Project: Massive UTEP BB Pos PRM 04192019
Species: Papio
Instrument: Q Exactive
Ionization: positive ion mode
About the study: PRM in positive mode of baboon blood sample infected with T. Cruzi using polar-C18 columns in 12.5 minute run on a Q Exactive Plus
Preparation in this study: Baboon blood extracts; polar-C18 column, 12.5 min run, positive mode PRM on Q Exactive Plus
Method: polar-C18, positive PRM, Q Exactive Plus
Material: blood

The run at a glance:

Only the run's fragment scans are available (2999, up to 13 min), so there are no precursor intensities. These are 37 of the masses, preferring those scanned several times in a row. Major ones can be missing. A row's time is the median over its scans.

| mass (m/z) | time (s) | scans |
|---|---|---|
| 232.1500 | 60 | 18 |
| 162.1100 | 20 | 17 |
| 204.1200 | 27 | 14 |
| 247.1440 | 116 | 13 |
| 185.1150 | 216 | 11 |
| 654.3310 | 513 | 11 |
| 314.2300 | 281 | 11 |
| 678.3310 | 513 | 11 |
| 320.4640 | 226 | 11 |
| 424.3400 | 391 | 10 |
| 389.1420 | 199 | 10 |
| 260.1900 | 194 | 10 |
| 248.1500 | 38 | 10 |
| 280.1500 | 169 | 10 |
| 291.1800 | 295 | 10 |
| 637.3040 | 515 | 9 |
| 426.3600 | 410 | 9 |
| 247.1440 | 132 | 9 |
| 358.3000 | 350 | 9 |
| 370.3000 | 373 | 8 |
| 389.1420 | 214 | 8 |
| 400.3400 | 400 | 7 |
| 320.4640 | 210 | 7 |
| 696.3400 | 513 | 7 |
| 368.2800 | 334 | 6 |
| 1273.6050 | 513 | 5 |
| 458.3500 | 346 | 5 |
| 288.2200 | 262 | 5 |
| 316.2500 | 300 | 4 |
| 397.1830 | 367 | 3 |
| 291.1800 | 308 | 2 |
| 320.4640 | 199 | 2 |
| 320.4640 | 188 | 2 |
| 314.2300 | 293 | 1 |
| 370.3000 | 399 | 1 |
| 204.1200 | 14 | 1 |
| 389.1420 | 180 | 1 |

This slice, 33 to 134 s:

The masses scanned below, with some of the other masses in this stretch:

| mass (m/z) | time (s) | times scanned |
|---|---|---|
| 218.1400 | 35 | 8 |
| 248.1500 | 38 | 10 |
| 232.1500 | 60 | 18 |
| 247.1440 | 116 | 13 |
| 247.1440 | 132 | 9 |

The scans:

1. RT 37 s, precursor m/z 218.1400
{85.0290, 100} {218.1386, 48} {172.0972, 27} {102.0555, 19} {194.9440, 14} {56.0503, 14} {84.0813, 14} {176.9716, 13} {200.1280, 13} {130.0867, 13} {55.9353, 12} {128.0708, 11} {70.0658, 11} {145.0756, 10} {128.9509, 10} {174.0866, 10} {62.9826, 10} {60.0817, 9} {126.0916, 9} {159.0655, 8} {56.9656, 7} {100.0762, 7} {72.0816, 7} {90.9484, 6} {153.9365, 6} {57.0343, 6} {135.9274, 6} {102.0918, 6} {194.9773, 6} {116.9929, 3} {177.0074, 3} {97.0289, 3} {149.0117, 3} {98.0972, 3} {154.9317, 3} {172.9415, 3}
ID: The ion is C10H20NO4+. Confidence 0.96.
Peak assignments:
  56.0503 = C3H6N+
  57.0343 = C3H5O+
  60.0817 = C3H10N+
  70.0658 = C4H8N+
  72.0816 = C4H10N+
  84.0813 = C5H10N+
  85.0290 = C4H5O2+
  100.0762 = C5H10NO+
  102.0555 = C4H8NO2+
  102.0918 = C5H12NO+
  126.0916 = C7H12NO+ (C3H8O3 lost)
  128.0708 = C6H10NO2+ (C4H10O2 lost)
  130.0867 = C6H12NO2+ (C4H8O2 lost)
  159.0655 = C7H11O4+ (C3H9N lost)
  172.0972 = C8H14NO3+ (C2H6O lost)
  200.1280 = C10H18NO3+ (H2O lost)
  218.1386 = C10H20NO4+ precursor

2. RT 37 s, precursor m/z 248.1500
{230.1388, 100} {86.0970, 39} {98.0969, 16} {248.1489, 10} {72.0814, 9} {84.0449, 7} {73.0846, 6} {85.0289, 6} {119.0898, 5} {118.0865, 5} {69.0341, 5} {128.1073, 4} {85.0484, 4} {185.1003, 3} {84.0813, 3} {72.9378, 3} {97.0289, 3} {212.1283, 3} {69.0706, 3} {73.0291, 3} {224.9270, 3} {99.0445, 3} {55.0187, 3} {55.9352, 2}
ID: Likely formula C11H21NO5 ([M+H]+, ion C11H22NO5+). Confidence 0.96.
Peak assignments:
  69.0341 = C4H5O+
  72.0814 = C4H10N+
  84.0449 = C4H6NO+
  85.0289 = C4H5O2+
  86.0970 = C5H12N+
  98.0969 = C6H12N+
  118.0865 = C5H12NO2+
  128.1073 = C7H14NO+
  230.1388 = C11H20NO4+ (H2O lost)
  248.1489 = C11H22NO5+ precursor
Candidates for C11H21NO5 [M+H]+, with the chance of each:
  OCC1OC(O)(CN2CCCCC2)C(O)C1O 0.12
  2-(hydroxymethyl)-6-piperidin-1-yloxane-3,4,5-triol, OCC1OC(N2CCCCC2)C(O)C(O)C1O 0.05
  not listed 0.83

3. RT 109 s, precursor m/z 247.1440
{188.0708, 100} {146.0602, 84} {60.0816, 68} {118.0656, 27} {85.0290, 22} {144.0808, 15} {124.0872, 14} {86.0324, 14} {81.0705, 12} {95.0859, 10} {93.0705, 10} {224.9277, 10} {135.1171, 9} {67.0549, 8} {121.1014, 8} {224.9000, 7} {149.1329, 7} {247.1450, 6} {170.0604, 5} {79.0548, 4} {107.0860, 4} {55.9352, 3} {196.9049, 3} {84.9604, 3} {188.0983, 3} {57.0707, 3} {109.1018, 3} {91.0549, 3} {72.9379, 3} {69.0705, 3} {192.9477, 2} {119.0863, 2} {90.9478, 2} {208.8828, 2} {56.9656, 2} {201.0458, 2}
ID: Formula C14H18N2O2, ion [M+H]+. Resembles Hypaphorine (C[N+](C)(C)C(Cc1c[nH]c2ccccc12)C(=O)[O-]) but not peak for peak; possibly an isomer. Class: Organic acids and derivatives > Carboxylic acids and derivatives.
Peak assignments:
  60.0816 = C3H10N+
  118.0656 = C8H8N+
  144.0808 = C10H10N+
  146.0602 = C9H8NO+
  170.0604 = C11H8NO+
  188.0708 = C11H10NO2+ (C3H9N lost)
  247.1450 = C14H19N2O2+ precursor

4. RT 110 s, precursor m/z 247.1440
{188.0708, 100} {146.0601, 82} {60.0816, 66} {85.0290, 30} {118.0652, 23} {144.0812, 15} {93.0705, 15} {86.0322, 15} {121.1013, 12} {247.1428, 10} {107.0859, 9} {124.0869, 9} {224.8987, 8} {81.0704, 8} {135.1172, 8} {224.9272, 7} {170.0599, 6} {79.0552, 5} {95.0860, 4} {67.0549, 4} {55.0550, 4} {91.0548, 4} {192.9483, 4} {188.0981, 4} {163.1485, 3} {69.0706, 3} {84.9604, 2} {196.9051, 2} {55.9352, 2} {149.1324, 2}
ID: C14H18N2O2, [M+H]+: Hypaphorine or an isomer (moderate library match). C[N+](C)(C)C(Cc1c[nH]c2ccccc12)C(=O)[O-]. Class: Organic acids and derivatives / Carboxylic acids and derivatives.
Peak assignments:
  60.0816 = C3H10N+
  118.0652 = C8H8N+
  144.0812 = C10H10N+
  146.0601 = C9H8NO+
  170.0599 = C11H8NO+
  188.0708 = C11H10NO2+ (C3H9N lost)
  247.1428 = C14H19N2O2+ precursor

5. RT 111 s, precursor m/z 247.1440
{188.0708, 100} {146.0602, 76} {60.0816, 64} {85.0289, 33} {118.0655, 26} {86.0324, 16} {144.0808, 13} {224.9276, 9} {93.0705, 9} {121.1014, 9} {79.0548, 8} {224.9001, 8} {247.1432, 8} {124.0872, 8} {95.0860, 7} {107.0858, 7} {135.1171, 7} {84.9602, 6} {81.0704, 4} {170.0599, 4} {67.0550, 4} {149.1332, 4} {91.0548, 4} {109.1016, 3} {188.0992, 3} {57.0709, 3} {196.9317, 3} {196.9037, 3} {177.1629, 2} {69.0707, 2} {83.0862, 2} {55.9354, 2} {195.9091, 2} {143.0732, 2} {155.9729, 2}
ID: Level 3: C14H18N2O2 | [M+H]+ | Hypaphorine or isomer | C[N+](C)(C)C(Cc1c[nH]c2ccccc12)C(=O)[O-]. Belongs to Organic acids and derivatives / Carboxylic acids and derivatives.
Peak assignments:
  60.0816 = C3H10N+
  118.0655 = C8H8N+
  144.0808 = C10H10N+
  146.0602 = C9H8NO+
  170.0599 = C11H8NO+
  188.0708 = C11H10NO2+ (C3H9N lost)
  247.1432 = C14H19N2O2+ precursor

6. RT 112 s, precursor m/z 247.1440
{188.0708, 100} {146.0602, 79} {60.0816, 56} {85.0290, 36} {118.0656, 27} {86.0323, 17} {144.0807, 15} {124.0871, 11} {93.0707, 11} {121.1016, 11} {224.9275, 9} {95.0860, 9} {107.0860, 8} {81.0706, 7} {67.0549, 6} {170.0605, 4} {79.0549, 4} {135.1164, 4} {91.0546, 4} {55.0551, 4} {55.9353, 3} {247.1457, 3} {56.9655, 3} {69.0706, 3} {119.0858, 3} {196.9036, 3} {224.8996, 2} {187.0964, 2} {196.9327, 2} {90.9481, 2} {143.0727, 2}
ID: Tentative: Hypaphorine (C14H18N2O2, [M+H]+), C[N+](C)(C)C(Cc1c[nH]c2ccccc12)C(=O)[O-], or a close isomer. Class: Carboxylic acids and derivatives.
Peak assignments:
  60.0816 = C3H10N+
  118.0656 = C8H8N+
  144.0807 = C10H10N+
  146.0602 = C9H8NO+
  170.0605 = C11H8NO+
  188.0708 = C11H10NO2+ (C3H9N lost)
  247.1457 = C14H19N2O2+ precursor

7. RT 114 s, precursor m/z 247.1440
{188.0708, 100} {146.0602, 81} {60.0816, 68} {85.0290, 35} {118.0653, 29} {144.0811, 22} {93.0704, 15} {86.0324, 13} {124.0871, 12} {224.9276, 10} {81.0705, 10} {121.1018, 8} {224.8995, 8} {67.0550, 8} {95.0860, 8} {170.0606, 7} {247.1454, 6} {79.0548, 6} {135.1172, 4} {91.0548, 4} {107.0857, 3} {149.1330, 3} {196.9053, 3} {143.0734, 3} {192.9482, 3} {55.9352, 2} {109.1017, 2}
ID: [M+H]+ of C14H18N2O2. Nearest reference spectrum Hypaphorine, C[N+](C)(C)C(Cc1c[nH]c2ccccc12)C(=O)[O-]; the fit is partial, so an isomer is as likely. (Organic acids and derivatives / Carboxylic acids and derivatives).
Peak assignments:
  60.0816 = C3H10N+
  118.0653 = C8H8N+
  144.0811 = C10H10N+
  146.0602 = C9H8NO+
  170.0606 = C11H8NO+
  188.0708 = C11H10NO2+ (C3H9N lost)
  247.1454 = C14H19N2O2+ precursor

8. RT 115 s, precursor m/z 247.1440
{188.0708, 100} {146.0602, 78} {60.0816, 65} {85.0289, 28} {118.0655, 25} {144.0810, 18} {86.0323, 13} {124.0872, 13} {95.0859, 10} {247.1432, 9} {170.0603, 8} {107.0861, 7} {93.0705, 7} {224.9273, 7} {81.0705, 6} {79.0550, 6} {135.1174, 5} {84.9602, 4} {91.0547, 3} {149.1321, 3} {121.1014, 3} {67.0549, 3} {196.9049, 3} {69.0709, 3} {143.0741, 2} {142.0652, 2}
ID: C14H18N2O2, [M+H]+: Hypaphorine or an isomer (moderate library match). C[N+](C)(C)C(Cc1c[nH]c2ccccc12)C(=O)[O-]. Belongs to Organic acids and derivatives > Carboxylic acids and derivatives.
Peak assignments:
  60.0816 = C3H10N+
  91.0547 = C7H7+
  118.0655 = C8H8N+
  142.0652 = C10H8N+
  144.0810 = C10H10N+
  146.0602 = C9H8NO+
  170.0603 = C11H8NO+
  188.0708 = C11H10NO2+ (C3H9N lost)
  247.1432 = C14H19N2O2+ precursor

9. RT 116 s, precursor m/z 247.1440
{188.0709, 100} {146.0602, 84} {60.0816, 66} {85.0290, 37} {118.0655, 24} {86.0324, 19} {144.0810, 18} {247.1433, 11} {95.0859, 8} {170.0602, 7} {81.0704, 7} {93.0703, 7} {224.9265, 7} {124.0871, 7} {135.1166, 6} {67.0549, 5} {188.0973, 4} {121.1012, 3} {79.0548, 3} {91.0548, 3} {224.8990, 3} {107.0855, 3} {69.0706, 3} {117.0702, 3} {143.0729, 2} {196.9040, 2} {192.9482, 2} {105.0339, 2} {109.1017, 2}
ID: C14H18N2O2, [M+H]+: Hypaphorine or an isomer (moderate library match). C[N+](C)(C)C(Cc1c[nH]c2ccccc12)C(=O)[O-]. (Organic acids and derivatives > Carboxylic acids and derivatives).
Peak assignments:
  60.0816 = C3H10N+
  118.0655 = C8H8N+
  144.0810 = C10H10N+
  146.0602 = C9H8NO+
  170.0602 = C11H8NO+
  188.0709 = C11H10NO2+ (C3H9N lost)
  247.1433 = C14H19N2O2+ precursor

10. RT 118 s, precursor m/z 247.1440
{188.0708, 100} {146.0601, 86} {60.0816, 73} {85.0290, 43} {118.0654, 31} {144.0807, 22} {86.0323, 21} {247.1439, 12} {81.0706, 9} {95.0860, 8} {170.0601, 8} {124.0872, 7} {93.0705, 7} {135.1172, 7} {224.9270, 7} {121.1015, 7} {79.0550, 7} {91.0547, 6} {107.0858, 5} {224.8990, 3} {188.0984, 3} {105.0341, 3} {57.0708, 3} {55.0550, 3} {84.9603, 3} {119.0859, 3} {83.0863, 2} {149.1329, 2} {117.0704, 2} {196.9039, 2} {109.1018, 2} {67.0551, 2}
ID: Level 3: C14H18N2O2 | [M+H]+ | Hypaphorine or isomer | C[N+](C)(C)C(Cc1c[nH]c2ccccc12)C(=O)[O-]. Compound class: Organic acids and derivatives > Carboxylic acids and derivatives.
Peak assignments:
  60.0816 = C3H10N+
  91.0547 = C7H7+
  117.0704 = C9H9+
  118.0654 = C8H8N+
  144.0807 = C10H10N+
  146.0601 = C9H8NO+
  170.0601 = C11H8NO+
  188.0708 = C11H10NO2+ (C3H9N lost)
  247.1439 = C14H19N2O2+ precursor

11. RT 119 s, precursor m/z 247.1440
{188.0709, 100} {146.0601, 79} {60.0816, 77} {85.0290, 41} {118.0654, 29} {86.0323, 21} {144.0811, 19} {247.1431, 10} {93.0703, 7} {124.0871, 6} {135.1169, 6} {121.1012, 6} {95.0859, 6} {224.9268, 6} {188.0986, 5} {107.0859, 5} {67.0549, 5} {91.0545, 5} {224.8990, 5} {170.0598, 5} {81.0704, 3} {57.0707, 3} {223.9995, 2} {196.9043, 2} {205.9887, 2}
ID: [M+H]+ of C14H18N2O2. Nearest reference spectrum Hypaphorine, C[N+](C)(C)C(Cc1c[nH]c2ccccc12)C(=O)[O-]; the fit is partial, so an isomer is as likely. Compound class: Organic acids and derivatives > Carboxylic acids and derivatives.
Peak assignments:
  60.0816 = C3H10N+
  118.0654 = C8H8N+
  144.0811 = C10H10N+
  146.0601 = C9H8NO+
  170.0598 = C11H8NO+
  188.0709 = C11H10NO2+ (C3H9N lost)
  247.1431 = C14H19N2O2+ precursor

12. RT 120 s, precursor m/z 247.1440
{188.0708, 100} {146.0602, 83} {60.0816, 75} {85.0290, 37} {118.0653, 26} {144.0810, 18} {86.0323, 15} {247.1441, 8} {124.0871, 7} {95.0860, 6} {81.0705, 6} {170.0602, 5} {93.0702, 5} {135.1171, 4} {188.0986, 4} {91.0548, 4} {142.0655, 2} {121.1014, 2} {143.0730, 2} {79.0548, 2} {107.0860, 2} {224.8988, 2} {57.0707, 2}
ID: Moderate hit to Hypaphorine, C[N+](C)(C)C(Cc1c[nH]c2ccccc12)C(=O)[O-]; C14H18N2O2 as [M+H]+. The formula is firmer than the structure. Compound class: Organic acids and derivatives / Carboxylic acids and derivatives.
Peak assignments:
  60.0816 = C3H10N+
  118.0653 = C8H8N+
  144.0810 = C10H10N+
  146.0602 = C9H8NO+
  170.0602 = C11H8NO+
  188.0708 = C11H10NO2+ (C3H9N lost)
  247.1441 = C14H19N2O2+ precursor

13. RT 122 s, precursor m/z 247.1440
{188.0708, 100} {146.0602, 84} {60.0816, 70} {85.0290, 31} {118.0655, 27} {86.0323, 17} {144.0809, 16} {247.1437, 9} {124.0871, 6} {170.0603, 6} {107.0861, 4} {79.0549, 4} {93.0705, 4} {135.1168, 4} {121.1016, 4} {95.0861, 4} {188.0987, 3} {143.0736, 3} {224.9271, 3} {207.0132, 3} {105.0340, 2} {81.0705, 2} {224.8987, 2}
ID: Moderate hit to Hypaphorine, C[N+](C)(C)C(Cc1c[nH]c2ccccc12)C(=O)[O-]; C14H18N2O2 as [M+H]+. The formula is firmer than the structure. Belongs to Organic acids and derivatives > Carboxylic acids and derivatives.
Peak assignments:
  60.0816 = C3H10N+
  118.0655 = C8H8N+
  144.0809 = C10H10N+
  146.0602 = C9H8NO+
  170.0603 = C11H8NO+
  188.0708 = C11H10NO2+ (C3H9N lost)
  247.1437 = C14H19N2O2+ precursor

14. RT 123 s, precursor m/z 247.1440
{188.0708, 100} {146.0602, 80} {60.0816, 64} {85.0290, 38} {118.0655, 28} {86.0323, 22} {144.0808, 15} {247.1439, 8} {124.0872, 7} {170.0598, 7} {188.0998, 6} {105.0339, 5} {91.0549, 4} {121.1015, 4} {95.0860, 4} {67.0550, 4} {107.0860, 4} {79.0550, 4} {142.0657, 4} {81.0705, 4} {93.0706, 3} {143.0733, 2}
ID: Level 3: C14H18N2O2 | [M+H]+ | Hypaphorine or isomer | C[N+](C)(C)C(Cc1c[nH]c2ccccc12)C(=O)[O-]. Belongs to Organic acids and derivatives > Carboxylic acids and derivatives.
Peak assignments:
  60.0816 = C3H10N+
  91.0549 = C7H7+
  118.0655 = C8H8N+
  142.0657 = C10H8N+
  144.0808 = C10H10N+
  146.0602 = C9H8NO+
  170.0598 = C11H8NO+
  188.0708 = C11H10NO2+ (C3H9N lost)
  247.1439 = C14H19N2O2+ precursor

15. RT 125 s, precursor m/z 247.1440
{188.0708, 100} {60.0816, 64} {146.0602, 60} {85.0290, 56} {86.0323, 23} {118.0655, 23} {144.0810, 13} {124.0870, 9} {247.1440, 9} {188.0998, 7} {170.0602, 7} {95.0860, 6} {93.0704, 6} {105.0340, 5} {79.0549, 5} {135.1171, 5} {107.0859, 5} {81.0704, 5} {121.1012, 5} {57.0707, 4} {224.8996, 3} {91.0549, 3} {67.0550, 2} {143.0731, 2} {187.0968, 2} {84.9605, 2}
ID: Formula C14H18N2O2, ion [M+H]+. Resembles Hypaphorine (C[N+](C)(C)C(Cc1c[nH]c2ccccc12)C(=O)[O-]) but not peak for peak; possibly an isomer. Compound class: Organic acids and derivatives > Carboxylic acids and derivatives.
Peak assignments:
  60.0816 = C3H10N+
  118.0655 = C8H8N+
  144.0810 = C10H10N+
  146.0602 = C9H8NO+
  170.0602 = C11H8NO+
  188.0708 = C11H10NO2+ (C3H9N lost)
  247.1440 = C14H19N2O2+ precursor

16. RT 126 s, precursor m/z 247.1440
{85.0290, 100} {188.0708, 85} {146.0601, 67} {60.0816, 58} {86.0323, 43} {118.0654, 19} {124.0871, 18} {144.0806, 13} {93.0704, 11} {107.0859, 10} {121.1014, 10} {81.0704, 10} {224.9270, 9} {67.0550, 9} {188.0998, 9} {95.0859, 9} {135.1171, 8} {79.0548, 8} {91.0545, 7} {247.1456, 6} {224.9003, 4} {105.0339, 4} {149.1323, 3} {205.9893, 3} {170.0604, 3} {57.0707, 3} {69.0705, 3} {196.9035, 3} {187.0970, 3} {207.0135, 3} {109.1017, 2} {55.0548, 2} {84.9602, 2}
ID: The ion is C14H19N2O2+. Confidence 1.00.
Peak assignments:
  60.0816 = C3H10N+
  67.0550 = C5H7+
  79.0548 = C6H7+
  81.0704 = C6H9+
  85.0290 = C4H5O2+
  91.0545 = C7H7+
  93.0704 = C7H9+
  95.0859 = C7H11+
  107.0859 = C8H11+
  118.0654 = C8H8N+
  121.1014 = C9H13+
  135.1171 = C10H15+
  144.0806 = C10H10N+
  146.0601 = C9H8NO+
  188.0708 = C11H10NO2+ (C3H9N lost)
  247.1456 = C14H19N2O2+ precursor

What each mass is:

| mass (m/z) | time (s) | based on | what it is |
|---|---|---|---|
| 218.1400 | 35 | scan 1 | C10H20NO4+ |
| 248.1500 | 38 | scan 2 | probably C11H21NO5 [M+H]+ |
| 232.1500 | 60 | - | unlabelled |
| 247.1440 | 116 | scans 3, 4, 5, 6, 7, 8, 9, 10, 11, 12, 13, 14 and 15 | tentatively Hypaphorine or an isomer, C14H18N2O2 [M+H]+ |
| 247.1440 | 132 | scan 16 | C14H19N2O2+ |